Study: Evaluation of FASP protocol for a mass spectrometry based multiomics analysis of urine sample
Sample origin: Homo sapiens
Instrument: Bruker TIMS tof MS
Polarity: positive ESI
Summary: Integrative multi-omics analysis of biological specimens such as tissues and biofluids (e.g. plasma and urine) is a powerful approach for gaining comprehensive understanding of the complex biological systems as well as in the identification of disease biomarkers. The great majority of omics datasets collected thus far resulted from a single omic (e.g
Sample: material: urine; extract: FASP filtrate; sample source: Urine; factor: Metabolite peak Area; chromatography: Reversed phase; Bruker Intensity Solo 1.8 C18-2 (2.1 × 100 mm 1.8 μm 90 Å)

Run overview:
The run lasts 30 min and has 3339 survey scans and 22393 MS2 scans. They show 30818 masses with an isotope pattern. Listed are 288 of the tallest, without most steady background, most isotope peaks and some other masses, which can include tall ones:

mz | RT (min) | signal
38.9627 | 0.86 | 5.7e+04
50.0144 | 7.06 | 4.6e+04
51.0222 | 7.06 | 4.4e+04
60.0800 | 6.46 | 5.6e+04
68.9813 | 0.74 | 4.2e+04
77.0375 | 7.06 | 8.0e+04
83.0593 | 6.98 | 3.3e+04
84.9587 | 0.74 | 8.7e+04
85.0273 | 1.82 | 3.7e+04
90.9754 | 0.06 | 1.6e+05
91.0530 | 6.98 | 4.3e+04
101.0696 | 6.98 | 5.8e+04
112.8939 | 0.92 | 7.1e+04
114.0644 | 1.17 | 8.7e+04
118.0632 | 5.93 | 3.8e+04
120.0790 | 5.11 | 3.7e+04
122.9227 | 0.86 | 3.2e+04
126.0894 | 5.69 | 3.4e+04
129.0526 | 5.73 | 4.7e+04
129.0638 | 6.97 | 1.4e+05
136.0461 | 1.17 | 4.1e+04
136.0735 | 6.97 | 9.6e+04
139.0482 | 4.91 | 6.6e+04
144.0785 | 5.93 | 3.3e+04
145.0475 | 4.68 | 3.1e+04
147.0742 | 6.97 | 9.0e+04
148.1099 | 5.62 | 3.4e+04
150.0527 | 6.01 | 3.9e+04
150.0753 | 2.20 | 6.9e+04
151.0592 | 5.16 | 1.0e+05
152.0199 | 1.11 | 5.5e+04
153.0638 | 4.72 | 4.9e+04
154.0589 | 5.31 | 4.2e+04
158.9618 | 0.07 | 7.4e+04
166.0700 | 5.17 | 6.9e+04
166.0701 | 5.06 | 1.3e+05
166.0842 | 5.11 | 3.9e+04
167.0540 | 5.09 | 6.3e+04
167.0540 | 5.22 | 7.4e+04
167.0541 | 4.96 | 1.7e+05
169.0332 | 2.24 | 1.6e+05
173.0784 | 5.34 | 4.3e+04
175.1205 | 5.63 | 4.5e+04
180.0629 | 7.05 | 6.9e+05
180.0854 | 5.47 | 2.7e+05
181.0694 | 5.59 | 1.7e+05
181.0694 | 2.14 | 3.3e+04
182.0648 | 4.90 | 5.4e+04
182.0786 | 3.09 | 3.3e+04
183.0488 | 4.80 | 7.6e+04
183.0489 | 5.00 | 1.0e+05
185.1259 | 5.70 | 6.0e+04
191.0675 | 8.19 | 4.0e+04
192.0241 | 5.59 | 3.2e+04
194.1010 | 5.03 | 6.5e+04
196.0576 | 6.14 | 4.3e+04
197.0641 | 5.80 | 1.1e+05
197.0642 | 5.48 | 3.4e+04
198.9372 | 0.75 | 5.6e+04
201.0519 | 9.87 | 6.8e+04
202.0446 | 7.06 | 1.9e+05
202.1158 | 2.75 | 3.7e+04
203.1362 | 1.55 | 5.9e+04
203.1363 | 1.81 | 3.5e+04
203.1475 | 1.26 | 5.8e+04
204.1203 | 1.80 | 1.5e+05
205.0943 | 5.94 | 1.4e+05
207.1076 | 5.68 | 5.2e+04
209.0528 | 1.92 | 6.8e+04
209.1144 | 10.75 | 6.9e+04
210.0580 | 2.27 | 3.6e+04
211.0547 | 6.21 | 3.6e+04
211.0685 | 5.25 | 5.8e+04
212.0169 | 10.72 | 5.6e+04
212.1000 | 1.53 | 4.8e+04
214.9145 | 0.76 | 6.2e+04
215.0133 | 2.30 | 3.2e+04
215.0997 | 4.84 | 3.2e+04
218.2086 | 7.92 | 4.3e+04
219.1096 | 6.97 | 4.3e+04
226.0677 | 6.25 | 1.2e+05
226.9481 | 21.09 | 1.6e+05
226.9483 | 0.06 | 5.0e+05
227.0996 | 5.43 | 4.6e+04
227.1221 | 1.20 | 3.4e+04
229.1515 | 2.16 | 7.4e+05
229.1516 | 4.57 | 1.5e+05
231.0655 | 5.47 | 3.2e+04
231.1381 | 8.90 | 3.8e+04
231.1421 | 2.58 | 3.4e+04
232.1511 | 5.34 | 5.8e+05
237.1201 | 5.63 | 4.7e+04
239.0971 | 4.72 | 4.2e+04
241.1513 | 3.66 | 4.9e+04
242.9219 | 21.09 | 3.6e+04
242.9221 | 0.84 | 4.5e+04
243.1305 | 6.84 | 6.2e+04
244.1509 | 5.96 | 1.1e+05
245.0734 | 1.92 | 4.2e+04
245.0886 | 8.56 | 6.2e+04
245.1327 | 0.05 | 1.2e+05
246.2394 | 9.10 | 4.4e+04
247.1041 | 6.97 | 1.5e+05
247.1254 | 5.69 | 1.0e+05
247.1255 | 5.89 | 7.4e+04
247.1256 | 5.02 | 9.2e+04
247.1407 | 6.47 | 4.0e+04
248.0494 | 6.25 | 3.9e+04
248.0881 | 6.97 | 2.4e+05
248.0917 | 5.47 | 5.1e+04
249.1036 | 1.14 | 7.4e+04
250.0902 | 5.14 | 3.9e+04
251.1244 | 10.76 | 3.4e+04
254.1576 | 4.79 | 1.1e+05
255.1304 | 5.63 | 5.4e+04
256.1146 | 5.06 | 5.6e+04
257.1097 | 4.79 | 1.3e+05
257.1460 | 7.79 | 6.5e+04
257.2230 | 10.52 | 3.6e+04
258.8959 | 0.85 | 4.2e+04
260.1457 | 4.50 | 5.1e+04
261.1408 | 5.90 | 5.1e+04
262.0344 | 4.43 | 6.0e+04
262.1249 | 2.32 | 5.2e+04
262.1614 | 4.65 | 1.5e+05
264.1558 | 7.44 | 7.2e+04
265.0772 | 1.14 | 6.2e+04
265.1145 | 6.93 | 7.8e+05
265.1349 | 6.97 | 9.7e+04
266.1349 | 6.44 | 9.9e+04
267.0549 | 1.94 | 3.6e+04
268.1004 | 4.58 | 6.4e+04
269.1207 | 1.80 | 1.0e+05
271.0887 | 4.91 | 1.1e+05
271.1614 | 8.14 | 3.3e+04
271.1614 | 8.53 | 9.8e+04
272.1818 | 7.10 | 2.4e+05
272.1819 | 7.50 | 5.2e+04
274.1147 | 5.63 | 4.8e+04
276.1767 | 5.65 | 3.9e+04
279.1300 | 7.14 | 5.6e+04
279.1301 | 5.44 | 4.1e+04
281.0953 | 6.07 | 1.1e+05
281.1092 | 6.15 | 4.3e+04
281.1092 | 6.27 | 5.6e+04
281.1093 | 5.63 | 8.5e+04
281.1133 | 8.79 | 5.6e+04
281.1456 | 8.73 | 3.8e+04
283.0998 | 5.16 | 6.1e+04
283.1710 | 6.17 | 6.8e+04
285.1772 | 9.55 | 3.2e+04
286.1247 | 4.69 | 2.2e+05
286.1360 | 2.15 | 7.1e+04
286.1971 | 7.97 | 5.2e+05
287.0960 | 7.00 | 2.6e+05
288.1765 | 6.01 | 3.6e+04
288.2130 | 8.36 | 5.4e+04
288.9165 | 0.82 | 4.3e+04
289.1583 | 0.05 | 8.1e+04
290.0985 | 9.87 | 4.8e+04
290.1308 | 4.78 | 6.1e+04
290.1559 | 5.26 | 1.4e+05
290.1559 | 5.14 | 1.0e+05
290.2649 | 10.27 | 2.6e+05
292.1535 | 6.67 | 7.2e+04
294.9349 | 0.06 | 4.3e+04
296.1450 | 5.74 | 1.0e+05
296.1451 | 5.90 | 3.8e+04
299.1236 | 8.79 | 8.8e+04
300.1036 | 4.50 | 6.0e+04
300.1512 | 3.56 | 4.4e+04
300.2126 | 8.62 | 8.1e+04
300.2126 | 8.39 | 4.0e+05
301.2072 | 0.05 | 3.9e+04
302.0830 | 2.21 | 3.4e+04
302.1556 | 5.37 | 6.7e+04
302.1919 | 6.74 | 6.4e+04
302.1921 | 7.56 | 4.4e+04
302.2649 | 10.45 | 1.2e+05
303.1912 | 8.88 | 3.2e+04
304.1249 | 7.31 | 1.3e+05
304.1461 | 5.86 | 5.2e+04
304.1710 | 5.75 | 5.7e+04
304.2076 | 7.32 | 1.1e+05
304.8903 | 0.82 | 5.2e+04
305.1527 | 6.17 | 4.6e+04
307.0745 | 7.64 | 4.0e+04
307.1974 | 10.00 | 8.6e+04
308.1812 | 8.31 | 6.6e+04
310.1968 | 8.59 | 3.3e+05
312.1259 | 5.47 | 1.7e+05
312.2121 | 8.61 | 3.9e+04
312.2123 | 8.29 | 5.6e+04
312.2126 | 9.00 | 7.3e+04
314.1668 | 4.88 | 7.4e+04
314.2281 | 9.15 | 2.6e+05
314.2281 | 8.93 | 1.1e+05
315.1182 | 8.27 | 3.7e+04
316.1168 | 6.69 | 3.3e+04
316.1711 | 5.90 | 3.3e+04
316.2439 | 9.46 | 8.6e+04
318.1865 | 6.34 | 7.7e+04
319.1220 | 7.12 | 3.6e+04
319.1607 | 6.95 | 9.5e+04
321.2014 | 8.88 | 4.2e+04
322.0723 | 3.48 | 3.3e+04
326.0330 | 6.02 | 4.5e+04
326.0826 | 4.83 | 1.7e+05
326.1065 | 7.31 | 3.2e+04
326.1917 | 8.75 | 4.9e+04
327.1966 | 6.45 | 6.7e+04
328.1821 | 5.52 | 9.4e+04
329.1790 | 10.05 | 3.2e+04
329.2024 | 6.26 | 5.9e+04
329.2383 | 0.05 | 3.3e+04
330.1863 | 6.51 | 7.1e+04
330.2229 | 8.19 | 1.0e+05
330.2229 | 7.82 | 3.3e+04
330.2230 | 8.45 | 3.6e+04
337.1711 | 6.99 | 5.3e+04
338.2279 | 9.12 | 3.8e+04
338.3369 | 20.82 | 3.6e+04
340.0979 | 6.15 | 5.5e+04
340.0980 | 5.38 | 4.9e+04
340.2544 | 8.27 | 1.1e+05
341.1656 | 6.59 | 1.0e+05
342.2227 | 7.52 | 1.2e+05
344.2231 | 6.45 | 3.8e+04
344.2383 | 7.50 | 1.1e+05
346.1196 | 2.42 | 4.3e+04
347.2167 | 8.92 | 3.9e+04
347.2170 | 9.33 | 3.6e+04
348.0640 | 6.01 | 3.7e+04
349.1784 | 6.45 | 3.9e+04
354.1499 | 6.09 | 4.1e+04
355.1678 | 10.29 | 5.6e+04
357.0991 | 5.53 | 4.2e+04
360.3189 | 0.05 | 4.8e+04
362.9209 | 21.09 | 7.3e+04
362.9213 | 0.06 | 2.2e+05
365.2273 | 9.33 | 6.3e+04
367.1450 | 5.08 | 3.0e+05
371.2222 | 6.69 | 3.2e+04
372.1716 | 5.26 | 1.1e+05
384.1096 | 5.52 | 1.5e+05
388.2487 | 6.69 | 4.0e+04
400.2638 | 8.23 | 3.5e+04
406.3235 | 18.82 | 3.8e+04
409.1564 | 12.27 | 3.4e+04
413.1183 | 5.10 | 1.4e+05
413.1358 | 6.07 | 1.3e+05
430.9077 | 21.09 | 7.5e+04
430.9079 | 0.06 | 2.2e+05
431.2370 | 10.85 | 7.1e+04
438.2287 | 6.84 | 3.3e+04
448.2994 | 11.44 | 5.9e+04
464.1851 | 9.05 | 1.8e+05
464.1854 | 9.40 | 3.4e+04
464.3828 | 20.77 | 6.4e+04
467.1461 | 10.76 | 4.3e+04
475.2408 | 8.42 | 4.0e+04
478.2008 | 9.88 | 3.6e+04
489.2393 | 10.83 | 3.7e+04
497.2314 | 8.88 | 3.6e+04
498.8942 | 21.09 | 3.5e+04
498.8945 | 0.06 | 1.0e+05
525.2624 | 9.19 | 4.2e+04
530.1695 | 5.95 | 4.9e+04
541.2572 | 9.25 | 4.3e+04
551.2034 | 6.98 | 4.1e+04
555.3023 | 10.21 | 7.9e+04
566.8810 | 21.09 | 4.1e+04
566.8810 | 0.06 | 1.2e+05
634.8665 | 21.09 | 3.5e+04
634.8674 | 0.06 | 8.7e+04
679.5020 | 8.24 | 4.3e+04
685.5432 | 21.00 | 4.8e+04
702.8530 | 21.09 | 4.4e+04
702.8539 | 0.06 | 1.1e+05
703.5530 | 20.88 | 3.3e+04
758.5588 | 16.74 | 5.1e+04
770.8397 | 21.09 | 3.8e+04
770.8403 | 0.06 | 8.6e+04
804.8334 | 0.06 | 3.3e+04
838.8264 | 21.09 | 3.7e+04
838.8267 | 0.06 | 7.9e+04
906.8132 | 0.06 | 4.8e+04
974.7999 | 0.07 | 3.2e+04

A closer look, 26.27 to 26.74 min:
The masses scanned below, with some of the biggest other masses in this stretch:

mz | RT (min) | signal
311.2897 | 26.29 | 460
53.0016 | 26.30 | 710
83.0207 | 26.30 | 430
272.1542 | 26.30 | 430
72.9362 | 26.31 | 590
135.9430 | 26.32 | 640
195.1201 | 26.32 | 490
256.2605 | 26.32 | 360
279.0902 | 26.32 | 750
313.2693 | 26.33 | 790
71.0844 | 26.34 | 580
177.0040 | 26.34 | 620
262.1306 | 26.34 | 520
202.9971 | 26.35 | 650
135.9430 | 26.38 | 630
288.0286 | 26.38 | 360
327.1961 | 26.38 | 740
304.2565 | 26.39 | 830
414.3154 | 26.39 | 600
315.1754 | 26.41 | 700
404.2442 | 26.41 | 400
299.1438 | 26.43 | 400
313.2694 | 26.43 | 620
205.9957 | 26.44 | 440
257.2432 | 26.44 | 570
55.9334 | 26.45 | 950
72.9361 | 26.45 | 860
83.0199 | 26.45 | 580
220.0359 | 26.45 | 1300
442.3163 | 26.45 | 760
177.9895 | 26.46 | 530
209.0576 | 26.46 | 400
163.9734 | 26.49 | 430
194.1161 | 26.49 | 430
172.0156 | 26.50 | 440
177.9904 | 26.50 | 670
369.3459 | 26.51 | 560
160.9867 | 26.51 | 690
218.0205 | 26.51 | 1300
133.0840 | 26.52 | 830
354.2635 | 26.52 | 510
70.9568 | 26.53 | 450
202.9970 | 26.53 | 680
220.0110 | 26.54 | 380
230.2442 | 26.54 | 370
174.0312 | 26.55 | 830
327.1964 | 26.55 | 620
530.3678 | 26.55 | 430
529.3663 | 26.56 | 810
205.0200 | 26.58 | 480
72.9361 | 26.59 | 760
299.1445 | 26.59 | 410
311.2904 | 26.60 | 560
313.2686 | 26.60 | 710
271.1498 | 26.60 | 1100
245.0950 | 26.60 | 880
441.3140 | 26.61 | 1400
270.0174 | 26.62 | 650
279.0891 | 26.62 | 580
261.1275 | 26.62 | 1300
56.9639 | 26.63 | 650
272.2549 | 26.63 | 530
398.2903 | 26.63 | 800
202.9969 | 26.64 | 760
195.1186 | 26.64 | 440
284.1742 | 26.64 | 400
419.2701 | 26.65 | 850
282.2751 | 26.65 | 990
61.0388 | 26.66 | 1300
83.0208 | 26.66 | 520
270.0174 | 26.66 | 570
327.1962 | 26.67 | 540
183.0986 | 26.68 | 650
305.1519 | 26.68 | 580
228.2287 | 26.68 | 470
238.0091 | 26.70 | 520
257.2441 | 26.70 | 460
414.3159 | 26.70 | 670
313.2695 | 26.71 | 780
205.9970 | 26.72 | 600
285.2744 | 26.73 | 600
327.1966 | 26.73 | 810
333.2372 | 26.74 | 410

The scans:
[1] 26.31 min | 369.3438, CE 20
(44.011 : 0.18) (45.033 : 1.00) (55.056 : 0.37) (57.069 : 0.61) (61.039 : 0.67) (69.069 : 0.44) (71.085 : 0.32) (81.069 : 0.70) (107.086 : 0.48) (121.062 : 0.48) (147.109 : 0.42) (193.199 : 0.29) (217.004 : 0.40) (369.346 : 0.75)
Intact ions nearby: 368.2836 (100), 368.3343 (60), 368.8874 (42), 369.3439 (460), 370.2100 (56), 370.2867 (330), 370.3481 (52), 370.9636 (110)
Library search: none. Candidate ion formulas, none certain: C22H45N2O2+, score 0.69. If right, neutral C22H44N2O2, [M+H]+. By mass alone: 107.086 C8H11+, 71.085 C5H11+, 69.069 C5H9+, 57.069 C4H9+, 45.033 C2H5O+.

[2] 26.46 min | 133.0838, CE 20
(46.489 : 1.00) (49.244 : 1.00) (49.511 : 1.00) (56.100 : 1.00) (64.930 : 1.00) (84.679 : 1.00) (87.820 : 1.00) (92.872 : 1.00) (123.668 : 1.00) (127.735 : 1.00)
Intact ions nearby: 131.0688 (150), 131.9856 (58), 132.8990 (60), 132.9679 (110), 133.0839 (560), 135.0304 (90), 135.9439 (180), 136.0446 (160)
Best ion formula, uncertain: C6H13O3+. This scan alone may not settle the call. Some main peaks are unassigned, so the spectrum may be mixed.

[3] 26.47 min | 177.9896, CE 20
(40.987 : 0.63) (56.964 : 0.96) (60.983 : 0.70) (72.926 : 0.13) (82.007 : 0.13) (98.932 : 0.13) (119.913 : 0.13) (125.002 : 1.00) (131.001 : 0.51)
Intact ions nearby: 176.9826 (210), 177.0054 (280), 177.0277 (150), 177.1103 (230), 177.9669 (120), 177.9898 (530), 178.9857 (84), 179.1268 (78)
Likely inorganic or metal-containing ion.

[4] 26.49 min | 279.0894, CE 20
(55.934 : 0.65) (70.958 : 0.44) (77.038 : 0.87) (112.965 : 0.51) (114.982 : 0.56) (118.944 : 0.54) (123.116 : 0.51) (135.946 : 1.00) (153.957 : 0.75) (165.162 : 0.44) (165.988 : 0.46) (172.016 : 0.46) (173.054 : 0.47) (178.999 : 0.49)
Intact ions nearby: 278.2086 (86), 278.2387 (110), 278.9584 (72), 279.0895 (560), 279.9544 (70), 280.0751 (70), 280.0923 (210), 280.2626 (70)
Best ion formula, uncertain: C18H16OP+. This scan alone may not settle the call. Some main peaks are unassigned, so the spectrum may be mixed.

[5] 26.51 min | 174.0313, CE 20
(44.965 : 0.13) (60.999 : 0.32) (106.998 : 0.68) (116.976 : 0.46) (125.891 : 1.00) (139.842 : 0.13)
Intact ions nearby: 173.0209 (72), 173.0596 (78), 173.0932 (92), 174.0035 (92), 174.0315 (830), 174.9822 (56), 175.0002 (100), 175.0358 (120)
Likely inorganic or metal-containing ion.

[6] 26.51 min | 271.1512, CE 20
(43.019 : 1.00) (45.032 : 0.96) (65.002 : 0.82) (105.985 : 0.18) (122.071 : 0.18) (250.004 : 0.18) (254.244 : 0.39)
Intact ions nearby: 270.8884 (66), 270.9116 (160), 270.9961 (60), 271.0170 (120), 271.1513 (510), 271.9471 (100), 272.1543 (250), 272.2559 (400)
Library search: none. No formula scored well. By mass alone: 45.032 C2H5O+, 43.019 C2H3O+. The spectrum may be mixed.

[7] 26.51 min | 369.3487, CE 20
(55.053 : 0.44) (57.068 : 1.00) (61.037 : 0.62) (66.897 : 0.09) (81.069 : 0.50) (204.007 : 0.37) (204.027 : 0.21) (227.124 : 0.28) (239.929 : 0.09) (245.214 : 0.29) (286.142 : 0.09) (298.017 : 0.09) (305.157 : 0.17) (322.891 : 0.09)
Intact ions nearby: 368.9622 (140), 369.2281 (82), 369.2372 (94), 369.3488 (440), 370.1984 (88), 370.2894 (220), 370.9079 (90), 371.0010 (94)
Best ion formula, uncertain: C27H45+. This spectrum alone may not be enough to confirm it. The spectrum may be mixed.

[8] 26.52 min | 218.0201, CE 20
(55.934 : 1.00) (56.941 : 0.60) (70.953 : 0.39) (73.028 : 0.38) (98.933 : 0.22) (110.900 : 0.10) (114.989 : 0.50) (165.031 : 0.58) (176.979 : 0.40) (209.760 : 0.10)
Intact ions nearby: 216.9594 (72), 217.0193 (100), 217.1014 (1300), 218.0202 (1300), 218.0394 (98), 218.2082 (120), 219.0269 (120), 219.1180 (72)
Likely inorganic or metal-containing ion.

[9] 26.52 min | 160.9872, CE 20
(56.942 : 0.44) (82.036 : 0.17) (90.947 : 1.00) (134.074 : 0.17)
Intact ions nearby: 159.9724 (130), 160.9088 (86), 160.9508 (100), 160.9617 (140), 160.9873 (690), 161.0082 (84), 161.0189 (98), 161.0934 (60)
Likely inorganic or metal-containing ion.

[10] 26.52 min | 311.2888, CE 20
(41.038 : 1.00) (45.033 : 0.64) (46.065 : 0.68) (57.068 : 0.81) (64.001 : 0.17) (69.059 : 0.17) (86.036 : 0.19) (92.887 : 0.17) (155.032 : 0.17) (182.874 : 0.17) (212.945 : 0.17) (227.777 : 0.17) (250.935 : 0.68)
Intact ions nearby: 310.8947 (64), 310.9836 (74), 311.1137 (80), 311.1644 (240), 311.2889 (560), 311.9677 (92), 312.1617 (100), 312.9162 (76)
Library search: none. No formula scored well. By mass alone: 57.068 C4H9+, 46.065 C2H8N+, 45.033 C2H5O+, 41.038 C3H5+. The spectrum may be mixed.

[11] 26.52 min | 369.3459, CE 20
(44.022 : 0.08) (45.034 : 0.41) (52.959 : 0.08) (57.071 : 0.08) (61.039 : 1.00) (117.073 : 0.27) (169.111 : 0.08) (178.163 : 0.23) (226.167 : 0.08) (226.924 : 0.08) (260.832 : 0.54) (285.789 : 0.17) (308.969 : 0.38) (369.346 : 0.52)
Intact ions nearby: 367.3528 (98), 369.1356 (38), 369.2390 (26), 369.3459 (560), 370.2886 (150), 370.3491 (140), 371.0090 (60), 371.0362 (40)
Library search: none. No formula scored well. By mass alone: 57.071 C4H9+, 45.034 C2H5O+.

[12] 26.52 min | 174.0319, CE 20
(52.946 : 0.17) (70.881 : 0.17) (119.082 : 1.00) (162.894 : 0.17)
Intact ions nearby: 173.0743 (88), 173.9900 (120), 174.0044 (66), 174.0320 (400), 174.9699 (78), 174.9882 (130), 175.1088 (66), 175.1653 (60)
Best ion formula, uncertain: C5H8N3O2S+. Some main peaks are unassigned, so the spectrum may be mixed.

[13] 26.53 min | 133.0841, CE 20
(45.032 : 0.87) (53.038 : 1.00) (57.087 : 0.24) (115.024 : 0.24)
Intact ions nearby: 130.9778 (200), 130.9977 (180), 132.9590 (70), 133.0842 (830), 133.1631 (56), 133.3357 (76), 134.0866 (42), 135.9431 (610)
Best ion formula, uncertain: C6H13O3+.
Ranked candidates for C6H12O3 [M+H]+:
0.32 Paraldehyde, CC1OC(C)OC(C)O1
0.68 something else

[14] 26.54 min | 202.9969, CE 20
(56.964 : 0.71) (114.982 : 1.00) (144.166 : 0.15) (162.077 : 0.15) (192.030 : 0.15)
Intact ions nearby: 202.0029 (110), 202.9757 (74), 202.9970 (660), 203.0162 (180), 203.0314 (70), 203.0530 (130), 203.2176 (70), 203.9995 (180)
Likely inorganic or metal-containing ion.

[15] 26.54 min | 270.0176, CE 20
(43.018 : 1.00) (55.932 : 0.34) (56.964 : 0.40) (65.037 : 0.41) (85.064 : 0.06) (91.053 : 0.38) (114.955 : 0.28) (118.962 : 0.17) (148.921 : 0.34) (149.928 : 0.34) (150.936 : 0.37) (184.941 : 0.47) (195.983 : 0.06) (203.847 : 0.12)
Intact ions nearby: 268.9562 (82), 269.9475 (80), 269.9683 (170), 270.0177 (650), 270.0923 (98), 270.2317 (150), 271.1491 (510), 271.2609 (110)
Likely inorganic or metal-containing ion.

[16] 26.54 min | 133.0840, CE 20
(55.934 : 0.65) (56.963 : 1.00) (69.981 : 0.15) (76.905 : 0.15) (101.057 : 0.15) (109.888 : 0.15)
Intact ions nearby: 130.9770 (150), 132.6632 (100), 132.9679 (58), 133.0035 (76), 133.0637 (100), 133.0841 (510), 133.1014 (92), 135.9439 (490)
Best ion formula, uncertain: C6H13O3+. This scan alone may not settle the call. Some main peaks are unassigned, so the spectrum may be mixed.

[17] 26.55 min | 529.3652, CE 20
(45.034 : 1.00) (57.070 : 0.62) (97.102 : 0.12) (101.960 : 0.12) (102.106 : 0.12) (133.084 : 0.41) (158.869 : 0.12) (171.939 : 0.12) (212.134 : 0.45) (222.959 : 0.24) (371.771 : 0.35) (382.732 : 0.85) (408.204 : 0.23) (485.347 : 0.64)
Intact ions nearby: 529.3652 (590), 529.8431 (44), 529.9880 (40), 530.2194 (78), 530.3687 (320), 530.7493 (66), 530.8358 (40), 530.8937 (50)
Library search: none. No formula scored well. By mass alone: 97.102 C7H13+, 57.070 C4H9+, 45.034 C2H5O+.

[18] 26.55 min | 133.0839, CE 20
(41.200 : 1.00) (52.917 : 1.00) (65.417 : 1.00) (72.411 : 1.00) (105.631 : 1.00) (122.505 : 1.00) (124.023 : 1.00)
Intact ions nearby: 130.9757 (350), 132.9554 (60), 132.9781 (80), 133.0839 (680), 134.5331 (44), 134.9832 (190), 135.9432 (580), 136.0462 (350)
Best ion formula, uncertain: C6H13O3+. This scan alone may not settle the call. Some main peaks are unassigned, so the spectrum may be mixed.

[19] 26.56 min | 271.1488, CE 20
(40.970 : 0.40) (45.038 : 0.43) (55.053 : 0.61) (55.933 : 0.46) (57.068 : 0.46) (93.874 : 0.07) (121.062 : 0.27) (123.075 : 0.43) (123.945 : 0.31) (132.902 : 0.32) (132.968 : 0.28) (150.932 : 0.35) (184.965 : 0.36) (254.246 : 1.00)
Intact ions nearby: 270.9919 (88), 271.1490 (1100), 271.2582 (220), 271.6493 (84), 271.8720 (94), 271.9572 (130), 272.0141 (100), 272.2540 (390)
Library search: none. No formula scored well. By mass alone: 57.068 C4H9+, 55.053 C4H7+.

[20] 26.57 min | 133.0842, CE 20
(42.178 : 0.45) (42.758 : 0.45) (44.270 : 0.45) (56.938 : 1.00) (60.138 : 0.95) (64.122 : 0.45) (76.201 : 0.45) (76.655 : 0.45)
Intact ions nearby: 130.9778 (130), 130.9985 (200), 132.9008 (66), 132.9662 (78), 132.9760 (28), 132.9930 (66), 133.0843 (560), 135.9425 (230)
Best ion formula, uncertain: C6H13O3+. This scan alone may not settle the call. Some main peaks are unassigned, so the spectrum may be mixed.

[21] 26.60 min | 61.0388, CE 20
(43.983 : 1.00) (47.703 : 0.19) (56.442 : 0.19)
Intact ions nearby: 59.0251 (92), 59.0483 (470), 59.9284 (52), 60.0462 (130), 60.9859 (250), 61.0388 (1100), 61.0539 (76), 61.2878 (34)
Composition CH5N2O+; not identified further. This scan alone may not settle the call. Some main peaks are unassigned, so the spectrum may be mixed.

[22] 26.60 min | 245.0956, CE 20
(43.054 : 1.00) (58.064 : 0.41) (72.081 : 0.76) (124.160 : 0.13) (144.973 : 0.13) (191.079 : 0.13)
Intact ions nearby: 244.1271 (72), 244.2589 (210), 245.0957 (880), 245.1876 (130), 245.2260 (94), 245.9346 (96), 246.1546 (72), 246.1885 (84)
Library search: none. Candidate ion formulas, none certain: C10H17N2O3S+, score 0.08. By mass alone: 72.081 C4H10N+, 58.064 C3H8N+, 43.054 C3H7+.

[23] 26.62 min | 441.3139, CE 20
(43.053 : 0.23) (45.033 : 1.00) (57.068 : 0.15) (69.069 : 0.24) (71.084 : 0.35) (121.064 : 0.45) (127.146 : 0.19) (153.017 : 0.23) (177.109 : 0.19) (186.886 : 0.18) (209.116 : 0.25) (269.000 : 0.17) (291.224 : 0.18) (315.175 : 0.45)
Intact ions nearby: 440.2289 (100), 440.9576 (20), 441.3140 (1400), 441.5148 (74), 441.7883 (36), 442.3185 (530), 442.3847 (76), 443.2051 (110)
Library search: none. No formula scored well. By mass alone: 127.146 C9H19+, 71.084 C5H11+, 69.069 C5H9+, 45.033 C2H5O+, 43.053 C3H7+.

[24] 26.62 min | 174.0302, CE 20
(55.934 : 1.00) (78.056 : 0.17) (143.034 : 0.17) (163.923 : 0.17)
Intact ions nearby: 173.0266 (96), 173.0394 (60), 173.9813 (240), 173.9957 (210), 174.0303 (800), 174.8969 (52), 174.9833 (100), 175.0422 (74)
Likely inorganic or metal-containing ion.

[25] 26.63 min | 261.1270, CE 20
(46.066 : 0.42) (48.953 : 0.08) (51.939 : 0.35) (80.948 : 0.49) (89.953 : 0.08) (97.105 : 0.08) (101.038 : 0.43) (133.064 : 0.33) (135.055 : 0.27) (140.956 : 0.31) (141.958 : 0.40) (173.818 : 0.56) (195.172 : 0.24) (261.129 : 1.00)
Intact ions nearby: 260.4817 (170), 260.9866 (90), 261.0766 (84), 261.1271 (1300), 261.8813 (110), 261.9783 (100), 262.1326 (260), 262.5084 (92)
Best ion formula, uncertain: C10H22NaO6+. This ion alone may not settle the call. Some main peaks are unassigned, so the spectrum may be mixed.

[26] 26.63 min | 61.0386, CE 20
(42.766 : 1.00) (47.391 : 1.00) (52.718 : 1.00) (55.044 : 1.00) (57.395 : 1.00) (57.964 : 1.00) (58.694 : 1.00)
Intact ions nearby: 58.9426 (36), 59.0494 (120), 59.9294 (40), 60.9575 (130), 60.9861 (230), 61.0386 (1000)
Best ion formula, uncertain: CH5N2O+. This scan alone may not settle the call. Some main peaks are unassigned, so the spectrum may be mixed.

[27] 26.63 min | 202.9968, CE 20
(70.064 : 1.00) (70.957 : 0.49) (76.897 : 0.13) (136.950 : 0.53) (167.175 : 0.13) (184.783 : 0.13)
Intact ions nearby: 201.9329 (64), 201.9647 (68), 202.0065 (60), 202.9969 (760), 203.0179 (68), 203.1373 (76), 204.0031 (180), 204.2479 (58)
Likely inorganic or metal-containing ion.

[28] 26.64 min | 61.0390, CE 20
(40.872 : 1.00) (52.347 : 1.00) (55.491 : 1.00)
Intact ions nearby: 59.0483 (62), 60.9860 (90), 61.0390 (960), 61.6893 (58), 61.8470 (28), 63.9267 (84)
Composition CH5N2O+; not identified further. This scan alone may not settle the call. Some main peaks are unassigned, so the spectrum may be mixed.

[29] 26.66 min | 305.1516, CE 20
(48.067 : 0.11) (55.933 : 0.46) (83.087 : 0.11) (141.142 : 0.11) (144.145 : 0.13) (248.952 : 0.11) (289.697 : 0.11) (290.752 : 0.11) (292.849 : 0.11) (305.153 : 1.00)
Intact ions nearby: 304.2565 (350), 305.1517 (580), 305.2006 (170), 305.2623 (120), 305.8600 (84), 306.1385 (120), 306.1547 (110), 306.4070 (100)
Best ion formula, uncertain: C16H26NaO2S+. This ion alone may not settle the call. Some main peaks are unassigned, so the spectrum may be mixed.

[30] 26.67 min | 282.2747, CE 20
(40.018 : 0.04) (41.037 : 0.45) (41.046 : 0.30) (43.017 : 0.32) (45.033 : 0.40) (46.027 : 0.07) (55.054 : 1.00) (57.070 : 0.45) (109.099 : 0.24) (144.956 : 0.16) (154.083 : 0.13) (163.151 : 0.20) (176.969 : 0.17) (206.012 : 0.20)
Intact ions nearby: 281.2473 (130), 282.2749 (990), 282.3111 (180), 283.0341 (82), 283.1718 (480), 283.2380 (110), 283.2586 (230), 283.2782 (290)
Best ion formula, uncertain: C18H36NO+. This scan alone may not settle the call.

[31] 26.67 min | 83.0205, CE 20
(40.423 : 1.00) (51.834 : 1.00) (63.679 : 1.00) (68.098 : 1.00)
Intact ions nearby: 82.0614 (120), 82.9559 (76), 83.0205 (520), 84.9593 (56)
Composition CH4N2NaO+; not identified further. This ion alone may not settle the call. Some main peaks are unassigned, so the spectrum may be mixed.

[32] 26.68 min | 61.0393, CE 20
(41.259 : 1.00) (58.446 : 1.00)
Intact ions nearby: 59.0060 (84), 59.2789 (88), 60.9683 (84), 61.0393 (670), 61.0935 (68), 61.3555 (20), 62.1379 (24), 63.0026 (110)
Composition CH5N2O+; not identified further. This scan alone may not settle the call.

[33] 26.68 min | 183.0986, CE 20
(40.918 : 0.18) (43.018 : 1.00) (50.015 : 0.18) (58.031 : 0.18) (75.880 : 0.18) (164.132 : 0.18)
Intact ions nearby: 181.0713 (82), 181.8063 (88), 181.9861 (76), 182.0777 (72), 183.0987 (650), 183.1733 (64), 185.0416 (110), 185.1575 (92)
Likely dacarbazine, CN(C)N=Nc1[nH]cnc1C(N)=O (C6H10N6O, [M+H]+). This scan alone may not settle the call.
Ranked candidates for C6H10N6O [M+H]+:
0.71 dacarbazine, CN(C)N=Nc1[nH]cnc1C(N)=O
0.29 something else

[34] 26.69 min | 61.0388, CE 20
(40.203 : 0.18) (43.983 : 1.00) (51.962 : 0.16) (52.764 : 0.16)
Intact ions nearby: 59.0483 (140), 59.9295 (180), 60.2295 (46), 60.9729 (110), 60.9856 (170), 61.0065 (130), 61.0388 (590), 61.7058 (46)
Composition CH5N2O+; not identified further. This scan alone may not settle the call. Some main peaks are unassigned, so the spectrum may be mixed.

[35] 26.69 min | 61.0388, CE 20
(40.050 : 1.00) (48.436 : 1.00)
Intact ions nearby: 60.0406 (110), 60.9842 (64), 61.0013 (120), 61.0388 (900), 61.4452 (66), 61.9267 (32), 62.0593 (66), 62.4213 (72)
Composition CH5N2O+; not identified further. This scan alone may not settle the call. Some main peaks are unassigned, so the spectrum may be mixed.

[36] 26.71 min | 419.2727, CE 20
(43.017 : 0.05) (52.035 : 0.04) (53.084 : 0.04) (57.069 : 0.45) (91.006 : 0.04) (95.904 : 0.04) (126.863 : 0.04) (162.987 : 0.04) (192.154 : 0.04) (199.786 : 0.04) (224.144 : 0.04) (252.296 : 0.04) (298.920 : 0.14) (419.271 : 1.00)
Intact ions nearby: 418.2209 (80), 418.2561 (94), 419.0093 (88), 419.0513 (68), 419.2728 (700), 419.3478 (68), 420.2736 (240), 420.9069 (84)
Best ion formula, uncertain: C23H40NaO5+. This ion alone may not settle the call.

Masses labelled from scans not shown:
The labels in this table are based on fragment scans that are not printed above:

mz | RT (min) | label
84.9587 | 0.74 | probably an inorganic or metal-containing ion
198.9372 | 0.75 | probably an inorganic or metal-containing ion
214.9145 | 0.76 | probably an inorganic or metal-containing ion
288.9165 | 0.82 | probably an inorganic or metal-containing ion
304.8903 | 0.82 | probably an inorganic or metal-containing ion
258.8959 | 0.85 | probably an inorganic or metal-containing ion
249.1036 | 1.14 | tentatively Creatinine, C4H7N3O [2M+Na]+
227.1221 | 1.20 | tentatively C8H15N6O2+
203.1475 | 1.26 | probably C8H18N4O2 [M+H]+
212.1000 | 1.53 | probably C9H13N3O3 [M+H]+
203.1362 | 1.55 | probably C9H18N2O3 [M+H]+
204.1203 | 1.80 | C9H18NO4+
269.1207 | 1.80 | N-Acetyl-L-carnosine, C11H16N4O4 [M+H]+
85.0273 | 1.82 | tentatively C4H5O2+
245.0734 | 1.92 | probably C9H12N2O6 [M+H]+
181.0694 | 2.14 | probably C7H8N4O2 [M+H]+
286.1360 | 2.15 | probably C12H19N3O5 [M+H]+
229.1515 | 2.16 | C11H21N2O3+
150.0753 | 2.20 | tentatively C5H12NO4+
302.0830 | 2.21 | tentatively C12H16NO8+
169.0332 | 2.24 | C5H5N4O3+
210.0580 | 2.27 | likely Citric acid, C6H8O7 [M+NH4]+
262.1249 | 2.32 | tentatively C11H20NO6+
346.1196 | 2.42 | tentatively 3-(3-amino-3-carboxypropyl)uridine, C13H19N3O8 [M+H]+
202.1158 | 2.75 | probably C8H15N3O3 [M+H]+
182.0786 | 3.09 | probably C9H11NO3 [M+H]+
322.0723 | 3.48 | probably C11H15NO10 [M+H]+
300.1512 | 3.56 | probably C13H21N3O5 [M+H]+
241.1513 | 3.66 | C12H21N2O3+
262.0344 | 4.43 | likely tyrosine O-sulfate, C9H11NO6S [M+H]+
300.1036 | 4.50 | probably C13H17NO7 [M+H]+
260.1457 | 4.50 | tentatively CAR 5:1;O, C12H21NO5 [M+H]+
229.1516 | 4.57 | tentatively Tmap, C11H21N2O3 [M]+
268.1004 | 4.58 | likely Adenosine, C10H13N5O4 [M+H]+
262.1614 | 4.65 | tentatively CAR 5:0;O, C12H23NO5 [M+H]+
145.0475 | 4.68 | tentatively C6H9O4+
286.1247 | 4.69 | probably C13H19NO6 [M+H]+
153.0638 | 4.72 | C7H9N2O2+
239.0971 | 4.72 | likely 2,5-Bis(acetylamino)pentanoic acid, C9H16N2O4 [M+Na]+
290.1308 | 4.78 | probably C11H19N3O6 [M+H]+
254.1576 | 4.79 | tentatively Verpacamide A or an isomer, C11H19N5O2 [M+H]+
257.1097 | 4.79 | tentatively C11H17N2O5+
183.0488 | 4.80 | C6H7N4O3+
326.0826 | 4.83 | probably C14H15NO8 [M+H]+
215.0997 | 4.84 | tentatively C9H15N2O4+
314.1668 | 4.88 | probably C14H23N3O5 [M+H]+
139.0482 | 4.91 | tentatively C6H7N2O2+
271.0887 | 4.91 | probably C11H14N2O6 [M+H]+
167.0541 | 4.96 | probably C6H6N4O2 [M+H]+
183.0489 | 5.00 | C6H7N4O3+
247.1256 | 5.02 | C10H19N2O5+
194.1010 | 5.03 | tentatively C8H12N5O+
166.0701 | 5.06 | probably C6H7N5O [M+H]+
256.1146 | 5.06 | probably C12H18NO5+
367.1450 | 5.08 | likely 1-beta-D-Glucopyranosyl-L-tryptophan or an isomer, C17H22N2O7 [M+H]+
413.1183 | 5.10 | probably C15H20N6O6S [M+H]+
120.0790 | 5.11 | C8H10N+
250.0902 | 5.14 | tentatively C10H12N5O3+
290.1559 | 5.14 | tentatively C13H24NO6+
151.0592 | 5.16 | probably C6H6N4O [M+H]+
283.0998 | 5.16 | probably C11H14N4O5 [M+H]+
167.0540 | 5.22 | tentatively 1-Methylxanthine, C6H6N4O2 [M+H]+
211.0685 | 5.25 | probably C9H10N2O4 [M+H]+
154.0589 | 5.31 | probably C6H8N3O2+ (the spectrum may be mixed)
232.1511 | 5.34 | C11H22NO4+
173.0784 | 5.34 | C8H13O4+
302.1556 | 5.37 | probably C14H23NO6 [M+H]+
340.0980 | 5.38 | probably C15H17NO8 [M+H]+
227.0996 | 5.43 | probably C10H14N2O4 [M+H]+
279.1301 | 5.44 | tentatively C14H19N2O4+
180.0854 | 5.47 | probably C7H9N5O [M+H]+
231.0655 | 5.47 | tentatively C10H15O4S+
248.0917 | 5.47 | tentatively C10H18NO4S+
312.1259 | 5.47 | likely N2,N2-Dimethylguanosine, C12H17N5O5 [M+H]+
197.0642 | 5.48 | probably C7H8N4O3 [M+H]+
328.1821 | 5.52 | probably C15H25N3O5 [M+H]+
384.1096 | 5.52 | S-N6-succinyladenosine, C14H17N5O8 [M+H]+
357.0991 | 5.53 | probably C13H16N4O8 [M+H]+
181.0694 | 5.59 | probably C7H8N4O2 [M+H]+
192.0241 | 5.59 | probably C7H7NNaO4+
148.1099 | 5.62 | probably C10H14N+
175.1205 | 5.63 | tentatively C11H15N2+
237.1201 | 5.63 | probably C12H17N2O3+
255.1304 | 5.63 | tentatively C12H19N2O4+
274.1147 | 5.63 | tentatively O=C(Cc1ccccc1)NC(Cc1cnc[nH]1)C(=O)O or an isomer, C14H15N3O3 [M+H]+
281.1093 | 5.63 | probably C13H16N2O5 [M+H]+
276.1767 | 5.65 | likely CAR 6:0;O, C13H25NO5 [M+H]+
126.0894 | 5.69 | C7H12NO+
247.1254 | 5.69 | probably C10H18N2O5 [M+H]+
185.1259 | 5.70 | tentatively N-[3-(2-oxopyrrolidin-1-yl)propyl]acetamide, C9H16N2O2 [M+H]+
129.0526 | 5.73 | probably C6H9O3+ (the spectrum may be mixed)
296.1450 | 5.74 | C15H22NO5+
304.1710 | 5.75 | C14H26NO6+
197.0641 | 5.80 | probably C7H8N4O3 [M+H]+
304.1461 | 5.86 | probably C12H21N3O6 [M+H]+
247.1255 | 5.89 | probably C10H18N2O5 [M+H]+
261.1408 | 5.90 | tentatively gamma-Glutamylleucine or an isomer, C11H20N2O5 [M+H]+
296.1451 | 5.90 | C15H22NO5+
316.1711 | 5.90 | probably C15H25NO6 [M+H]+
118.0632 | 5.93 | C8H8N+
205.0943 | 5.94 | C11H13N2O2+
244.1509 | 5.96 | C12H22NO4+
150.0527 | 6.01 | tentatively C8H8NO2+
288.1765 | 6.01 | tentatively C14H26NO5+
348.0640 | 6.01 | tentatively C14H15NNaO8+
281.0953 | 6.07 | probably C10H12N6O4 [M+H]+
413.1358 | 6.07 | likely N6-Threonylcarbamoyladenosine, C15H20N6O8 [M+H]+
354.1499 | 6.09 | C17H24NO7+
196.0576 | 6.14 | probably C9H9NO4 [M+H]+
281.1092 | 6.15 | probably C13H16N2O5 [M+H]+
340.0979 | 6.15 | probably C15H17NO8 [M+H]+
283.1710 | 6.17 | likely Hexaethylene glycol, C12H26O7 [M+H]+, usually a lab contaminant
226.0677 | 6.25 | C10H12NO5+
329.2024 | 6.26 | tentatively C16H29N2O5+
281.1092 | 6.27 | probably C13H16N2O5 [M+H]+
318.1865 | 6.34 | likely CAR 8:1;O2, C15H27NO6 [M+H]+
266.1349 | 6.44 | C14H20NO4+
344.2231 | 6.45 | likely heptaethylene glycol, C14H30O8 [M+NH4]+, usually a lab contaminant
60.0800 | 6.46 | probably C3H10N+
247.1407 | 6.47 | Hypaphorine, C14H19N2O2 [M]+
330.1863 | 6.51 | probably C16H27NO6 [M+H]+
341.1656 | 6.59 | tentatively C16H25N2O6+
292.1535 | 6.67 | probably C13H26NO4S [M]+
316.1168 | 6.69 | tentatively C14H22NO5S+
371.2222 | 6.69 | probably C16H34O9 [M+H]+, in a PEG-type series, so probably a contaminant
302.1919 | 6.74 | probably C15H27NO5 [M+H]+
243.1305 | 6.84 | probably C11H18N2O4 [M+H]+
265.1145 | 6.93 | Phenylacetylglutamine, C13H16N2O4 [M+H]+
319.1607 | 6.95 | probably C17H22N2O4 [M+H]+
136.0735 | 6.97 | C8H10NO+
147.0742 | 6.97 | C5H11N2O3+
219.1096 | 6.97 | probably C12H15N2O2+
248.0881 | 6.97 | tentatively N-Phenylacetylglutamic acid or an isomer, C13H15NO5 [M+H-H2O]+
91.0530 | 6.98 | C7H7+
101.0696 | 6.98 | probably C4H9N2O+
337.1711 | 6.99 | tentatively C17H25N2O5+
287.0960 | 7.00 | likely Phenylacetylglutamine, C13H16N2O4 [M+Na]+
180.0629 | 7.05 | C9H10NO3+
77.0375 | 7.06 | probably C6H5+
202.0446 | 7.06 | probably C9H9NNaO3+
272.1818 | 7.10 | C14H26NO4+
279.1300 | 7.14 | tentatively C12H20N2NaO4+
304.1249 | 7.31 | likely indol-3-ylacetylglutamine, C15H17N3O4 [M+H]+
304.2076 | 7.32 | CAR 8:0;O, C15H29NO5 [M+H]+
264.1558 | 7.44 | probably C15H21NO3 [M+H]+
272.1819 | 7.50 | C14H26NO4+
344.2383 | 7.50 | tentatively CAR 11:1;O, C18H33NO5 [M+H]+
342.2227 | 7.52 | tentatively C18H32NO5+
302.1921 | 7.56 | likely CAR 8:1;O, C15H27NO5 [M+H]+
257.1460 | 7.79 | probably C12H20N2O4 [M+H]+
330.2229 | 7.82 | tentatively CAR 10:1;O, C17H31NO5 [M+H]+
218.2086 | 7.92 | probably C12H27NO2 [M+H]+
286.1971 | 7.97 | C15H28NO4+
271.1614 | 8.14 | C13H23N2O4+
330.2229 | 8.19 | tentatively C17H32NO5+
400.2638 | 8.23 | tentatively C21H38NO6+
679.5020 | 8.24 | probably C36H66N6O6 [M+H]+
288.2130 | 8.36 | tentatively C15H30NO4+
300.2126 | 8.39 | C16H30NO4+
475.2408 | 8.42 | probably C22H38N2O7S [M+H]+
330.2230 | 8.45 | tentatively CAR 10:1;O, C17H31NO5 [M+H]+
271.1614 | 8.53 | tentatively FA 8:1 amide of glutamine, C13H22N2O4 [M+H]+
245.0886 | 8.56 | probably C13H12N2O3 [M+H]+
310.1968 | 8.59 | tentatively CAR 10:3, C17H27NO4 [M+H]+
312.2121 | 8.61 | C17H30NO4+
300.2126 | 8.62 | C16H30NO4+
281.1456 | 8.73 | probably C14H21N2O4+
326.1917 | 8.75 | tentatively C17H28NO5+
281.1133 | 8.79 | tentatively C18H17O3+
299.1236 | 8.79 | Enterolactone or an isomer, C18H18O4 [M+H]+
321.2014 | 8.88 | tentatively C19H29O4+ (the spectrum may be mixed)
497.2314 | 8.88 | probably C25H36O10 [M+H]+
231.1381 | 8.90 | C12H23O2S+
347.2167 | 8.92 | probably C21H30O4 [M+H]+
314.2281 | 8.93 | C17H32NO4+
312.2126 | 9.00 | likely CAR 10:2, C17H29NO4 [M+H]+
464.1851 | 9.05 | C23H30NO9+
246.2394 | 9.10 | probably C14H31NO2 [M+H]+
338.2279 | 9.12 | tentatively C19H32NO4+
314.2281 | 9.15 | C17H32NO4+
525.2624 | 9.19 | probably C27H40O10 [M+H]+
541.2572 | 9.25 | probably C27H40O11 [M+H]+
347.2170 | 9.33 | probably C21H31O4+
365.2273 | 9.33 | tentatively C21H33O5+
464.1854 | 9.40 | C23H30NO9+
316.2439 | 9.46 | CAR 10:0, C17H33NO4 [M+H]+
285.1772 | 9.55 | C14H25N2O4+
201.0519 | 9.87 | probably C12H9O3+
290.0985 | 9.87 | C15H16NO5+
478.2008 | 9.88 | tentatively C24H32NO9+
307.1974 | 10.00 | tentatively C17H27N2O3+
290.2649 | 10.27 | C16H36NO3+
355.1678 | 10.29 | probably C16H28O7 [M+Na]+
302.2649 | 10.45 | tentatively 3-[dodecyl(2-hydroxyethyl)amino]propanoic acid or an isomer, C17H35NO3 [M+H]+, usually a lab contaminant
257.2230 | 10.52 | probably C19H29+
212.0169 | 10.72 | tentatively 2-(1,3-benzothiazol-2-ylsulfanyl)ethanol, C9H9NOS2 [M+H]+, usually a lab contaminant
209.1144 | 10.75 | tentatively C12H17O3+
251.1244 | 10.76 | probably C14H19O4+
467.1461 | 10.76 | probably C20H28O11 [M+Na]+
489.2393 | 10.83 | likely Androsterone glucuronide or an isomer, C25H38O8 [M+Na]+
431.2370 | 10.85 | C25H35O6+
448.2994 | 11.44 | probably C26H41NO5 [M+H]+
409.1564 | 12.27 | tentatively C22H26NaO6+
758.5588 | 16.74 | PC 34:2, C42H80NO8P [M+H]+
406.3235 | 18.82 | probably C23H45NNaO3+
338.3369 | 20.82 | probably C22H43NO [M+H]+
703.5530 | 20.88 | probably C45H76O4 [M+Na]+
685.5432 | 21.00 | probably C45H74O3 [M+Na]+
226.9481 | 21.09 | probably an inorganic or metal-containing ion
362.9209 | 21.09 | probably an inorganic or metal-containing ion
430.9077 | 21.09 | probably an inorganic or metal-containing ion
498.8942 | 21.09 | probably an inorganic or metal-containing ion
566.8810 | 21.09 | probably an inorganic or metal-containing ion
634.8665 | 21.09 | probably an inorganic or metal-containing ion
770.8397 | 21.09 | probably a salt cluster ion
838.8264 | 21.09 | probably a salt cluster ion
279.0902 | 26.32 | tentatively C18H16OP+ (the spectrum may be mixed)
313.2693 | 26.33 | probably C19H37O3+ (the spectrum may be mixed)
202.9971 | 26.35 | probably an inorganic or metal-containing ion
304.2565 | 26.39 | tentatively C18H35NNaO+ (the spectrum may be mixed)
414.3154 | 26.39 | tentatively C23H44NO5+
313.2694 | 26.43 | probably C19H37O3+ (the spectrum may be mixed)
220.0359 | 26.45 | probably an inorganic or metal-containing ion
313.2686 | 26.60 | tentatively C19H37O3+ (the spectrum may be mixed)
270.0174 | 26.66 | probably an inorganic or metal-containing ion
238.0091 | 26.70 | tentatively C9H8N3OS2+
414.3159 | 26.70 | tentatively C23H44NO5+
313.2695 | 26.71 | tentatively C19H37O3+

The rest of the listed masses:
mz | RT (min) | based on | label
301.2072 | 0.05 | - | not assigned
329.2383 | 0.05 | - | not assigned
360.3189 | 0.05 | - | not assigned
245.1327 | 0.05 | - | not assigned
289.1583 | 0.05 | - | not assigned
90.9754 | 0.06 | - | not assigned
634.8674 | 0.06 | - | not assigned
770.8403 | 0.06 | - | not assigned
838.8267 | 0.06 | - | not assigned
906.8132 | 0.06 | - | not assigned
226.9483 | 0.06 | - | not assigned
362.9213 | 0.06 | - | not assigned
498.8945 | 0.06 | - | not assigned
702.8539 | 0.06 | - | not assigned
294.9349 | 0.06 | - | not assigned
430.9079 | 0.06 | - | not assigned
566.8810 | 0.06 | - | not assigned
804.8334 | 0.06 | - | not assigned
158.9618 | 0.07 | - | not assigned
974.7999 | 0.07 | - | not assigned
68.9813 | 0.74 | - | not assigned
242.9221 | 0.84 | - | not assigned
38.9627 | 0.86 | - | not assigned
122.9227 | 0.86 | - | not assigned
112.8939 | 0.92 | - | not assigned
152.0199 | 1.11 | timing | probably [M+K]+ of the molecule that gives 249.1036 (tentatively Creatinine)
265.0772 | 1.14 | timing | probably [2M+K]+ of the molecule that gives 249.1036 (tentatively Creatinine)
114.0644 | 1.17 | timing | probably [M+H]+ of the molecule that gives 249.1036 (tentatively Creatinine)
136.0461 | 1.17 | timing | probably [M+Na]+ of the molecule that gives 249.1036 (tentatively Creatinine)
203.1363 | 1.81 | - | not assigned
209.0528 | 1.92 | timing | probably [M+H-2H2O]+ of the molecule that gives 245.0734 (C9H12N2O6)
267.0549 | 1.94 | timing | probably [M+Na]+ of the molecule that gives 245.0734 (C9H12N2O6)
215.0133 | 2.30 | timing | probably [M+Na]+ of the molecule that gives 210.0580 (likely Citric acid)
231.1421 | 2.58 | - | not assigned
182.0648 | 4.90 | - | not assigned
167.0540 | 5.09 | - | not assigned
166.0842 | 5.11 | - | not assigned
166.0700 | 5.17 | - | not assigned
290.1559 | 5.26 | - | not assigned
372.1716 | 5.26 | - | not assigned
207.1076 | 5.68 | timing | probably [M+Na]+ of the molecule that gives 185.1259 (tentatively N-[3-(2-oxopyrrolidin-1-yl)propyl]acetamide)
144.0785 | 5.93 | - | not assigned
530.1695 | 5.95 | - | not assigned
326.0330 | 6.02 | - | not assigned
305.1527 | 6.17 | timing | probably [M+Na]+ of the molecule that gives 283.1710 (likely Hexaethylene glycol), usually a lab contaminant
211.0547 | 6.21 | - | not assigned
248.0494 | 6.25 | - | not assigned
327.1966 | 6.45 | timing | probably [M+H]+ of the molecule that gives 344.2231 (likely heptaethylene glycol), usually a lab contaminant
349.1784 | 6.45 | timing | probably [M+Na]+ of the molecule that gives 344.2231 (likely heptaethylene glycol), usually a lab contaminant
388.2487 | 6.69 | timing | probably [M+NH4]+ of the molecule that gives 371.2222 (C16H34O9), in a PEG-type series, so probably a contaminant
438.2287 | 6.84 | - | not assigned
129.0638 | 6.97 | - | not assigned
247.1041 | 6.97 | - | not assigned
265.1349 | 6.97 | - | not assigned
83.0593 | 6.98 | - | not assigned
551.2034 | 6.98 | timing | probably [2M+Na]+ of the molecule that gives 287.0960 (likely Phenylacetylglutamine)
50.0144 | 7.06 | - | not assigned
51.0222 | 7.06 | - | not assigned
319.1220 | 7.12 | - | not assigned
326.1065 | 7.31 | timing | probably [M+Na]+ of the molecule that gives 304.1249 (likely indol-3-ylacetylglutamine)
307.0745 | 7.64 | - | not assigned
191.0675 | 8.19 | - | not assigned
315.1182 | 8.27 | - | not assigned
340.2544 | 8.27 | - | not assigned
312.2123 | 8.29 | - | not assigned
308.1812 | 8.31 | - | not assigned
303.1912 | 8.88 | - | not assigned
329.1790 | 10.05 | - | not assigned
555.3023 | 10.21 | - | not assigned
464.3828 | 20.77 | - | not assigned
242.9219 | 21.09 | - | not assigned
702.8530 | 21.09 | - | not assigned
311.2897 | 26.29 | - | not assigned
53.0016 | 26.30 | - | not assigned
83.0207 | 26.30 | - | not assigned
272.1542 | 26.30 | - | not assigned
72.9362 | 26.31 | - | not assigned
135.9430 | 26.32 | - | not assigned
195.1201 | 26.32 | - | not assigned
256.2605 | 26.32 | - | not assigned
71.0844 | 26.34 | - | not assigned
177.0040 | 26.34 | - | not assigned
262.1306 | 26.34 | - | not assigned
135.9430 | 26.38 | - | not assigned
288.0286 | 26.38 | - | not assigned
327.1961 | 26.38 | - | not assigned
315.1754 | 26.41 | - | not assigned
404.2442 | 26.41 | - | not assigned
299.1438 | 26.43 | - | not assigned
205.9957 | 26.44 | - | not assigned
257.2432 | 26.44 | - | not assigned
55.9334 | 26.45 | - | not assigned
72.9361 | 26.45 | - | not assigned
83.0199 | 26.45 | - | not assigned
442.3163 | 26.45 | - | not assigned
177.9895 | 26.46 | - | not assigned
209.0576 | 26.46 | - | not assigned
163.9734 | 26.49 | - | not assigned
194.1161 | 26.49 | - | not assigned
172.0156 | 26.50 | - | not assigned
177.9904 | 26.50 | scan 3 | probably an inorganic or metal-containing ion
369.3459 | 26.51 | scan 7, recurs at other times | tentatively C27H45+ (the spectrum may be mixed) (perhaps background, or a peak's tail)
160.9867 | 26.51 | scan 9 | probably an inorganic or metal-containing ion
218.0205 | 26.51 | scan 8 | probably an inorganic or metal-containing ion
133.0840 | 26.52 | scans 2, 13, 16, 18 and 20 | tentatively C6H13O3+ (the spectrum may be mixed)
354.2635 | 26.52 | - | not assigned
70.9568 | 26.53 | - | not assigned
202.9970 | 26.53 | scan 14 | probably an inorganic or metal-containing ion
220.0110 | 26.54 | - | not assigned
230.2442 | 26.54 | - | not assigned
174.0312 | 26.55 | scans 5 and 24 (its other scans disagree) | probably an inorganic or metal-containing ion
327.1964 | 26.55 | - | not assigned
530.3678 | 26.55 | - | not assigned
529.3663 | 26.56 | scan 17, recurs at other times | not assigned (perhaps background, or a peak's tail)
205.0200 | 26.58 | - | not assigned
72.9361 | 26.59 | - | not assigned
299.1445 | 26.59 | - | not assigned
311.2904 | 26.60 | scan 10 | not assigned
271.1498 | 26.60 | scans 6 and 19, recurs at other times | not assigned (perhaps background, or a peak's tail)
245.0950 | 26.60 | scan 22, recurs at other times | not assigned (perhaps background, or a peak's tail)
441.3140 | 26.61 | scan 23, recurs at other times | not assigned (perhaps background, or a peak's tail)
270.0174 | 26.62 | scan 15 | probably an inorganic or metal-containing ion
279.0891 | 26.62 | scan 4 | tentatively C18H16OP+ (the spectrum may be mixed)
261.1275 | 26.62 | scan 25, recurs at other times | tentatively C10H22NaO6+ (the spectrum may be mixed) (perhaps background, or a peak's tail)
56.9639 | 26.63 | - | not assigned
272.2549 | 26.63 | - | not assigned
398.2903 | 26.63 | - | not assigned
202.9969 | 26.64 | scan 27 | probably an inorganic or metal-containing ion
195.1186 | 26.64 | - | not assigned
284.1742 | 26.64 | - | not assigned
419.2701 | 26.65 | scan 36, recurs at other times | tentatively C23H40NaO5+ (perhaps background, or a peak's tail)
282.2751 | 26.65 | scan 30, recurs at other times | tentatively C18H36NO+ (perhaps background, or a peak's tail)
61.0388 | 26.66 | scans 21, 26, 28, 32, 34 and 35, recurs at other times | probably CH5N2O+ (the spectrum may be mixed) (perhaps background, or a peak's tail)
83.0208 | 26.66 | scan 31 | probably CH4N2NaO+ (the spectrum may be mixed)
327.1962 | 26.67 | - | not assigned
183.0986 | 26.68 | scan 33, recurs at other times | likely dacarbazine, C6H10N6O [M+H]+ (perhaps background, or a peak's tail)
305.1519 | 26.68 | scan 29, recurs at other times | tentatively C16H26NaO2S+ (the spectrum may be mixed) (perhaps background, or a peak's tail)
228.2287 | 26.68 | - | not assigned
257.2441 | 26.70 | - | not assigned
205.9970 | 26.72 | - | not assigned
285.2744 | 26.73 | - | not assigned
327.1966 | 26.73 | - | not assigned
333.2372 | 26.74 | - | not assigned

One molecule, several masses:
- At 1.14 min, 5 masses probably come from one molecule, tentatively Creatinine (C4H7N3O): 249.1036 [2M+Na]+, 114.0644 [M+H]+, 136.0461 [M+Na]+, 152.0199 [M+K]+ and 265.0772 [2M+K]+.
- At 1.92 min, 3 masses probably come from one molecule, C9H12N2O6: 245.0734 [M+H]+, 267.0549 [M+Na]+ and 209.0528 [M+H-2H2O]+.
- At 2.27 min, 2 masses probably come from one molecule, likely Citric acid (C6H8O7): 210.0580 [M+NH4]+ and 215.0133 [M+Na]+.
- At 5.70 min, 2 masses probably come from one molecule, tentatively N-[3-(2-oxopyrrolidin-1-yl)propyl]acetamide (C9H16N2O2): 185.1259 [M+H]+ and 207.1076 [M+Na]+.
- At 6.17 min, 2 masses probably come from one molecule, likely Hexaethylene glycol (C12H26O7), usually a lab contaminant: 283.1710 [M+H]+ and 305.1527 [M+Na]+.
- At 6.45 min, 3 masses probably come from one molecule, likely heptaethylene glycol (C14H30O8), usually a lab contaminant: 344.2231 [M+NH4]+, 327.1966 [M+H]+ and 349.1784 [M+Na]+.
- At 6.69 min, 2 masses probably come from one molecule, C16H34O9, in a PEG-type series, so probably a contaminant: 371.2222 [M+H]+ and 388.2487 [M+NH4]+.
- At 7.00 min, 2 masses probably come from one molecule, likely Phenylacetylglutamine (C13H16N2O4): 287.0960 [M+Na]+ and 551.2034 [2M+Na]+.
- At 7.31 min, 2 masses probably come from one molecule, likely indol-3-ylacetylglutamine (C15H17N3O4): 304.1249 [M+H]+ and 326.1065 [M+Na]+.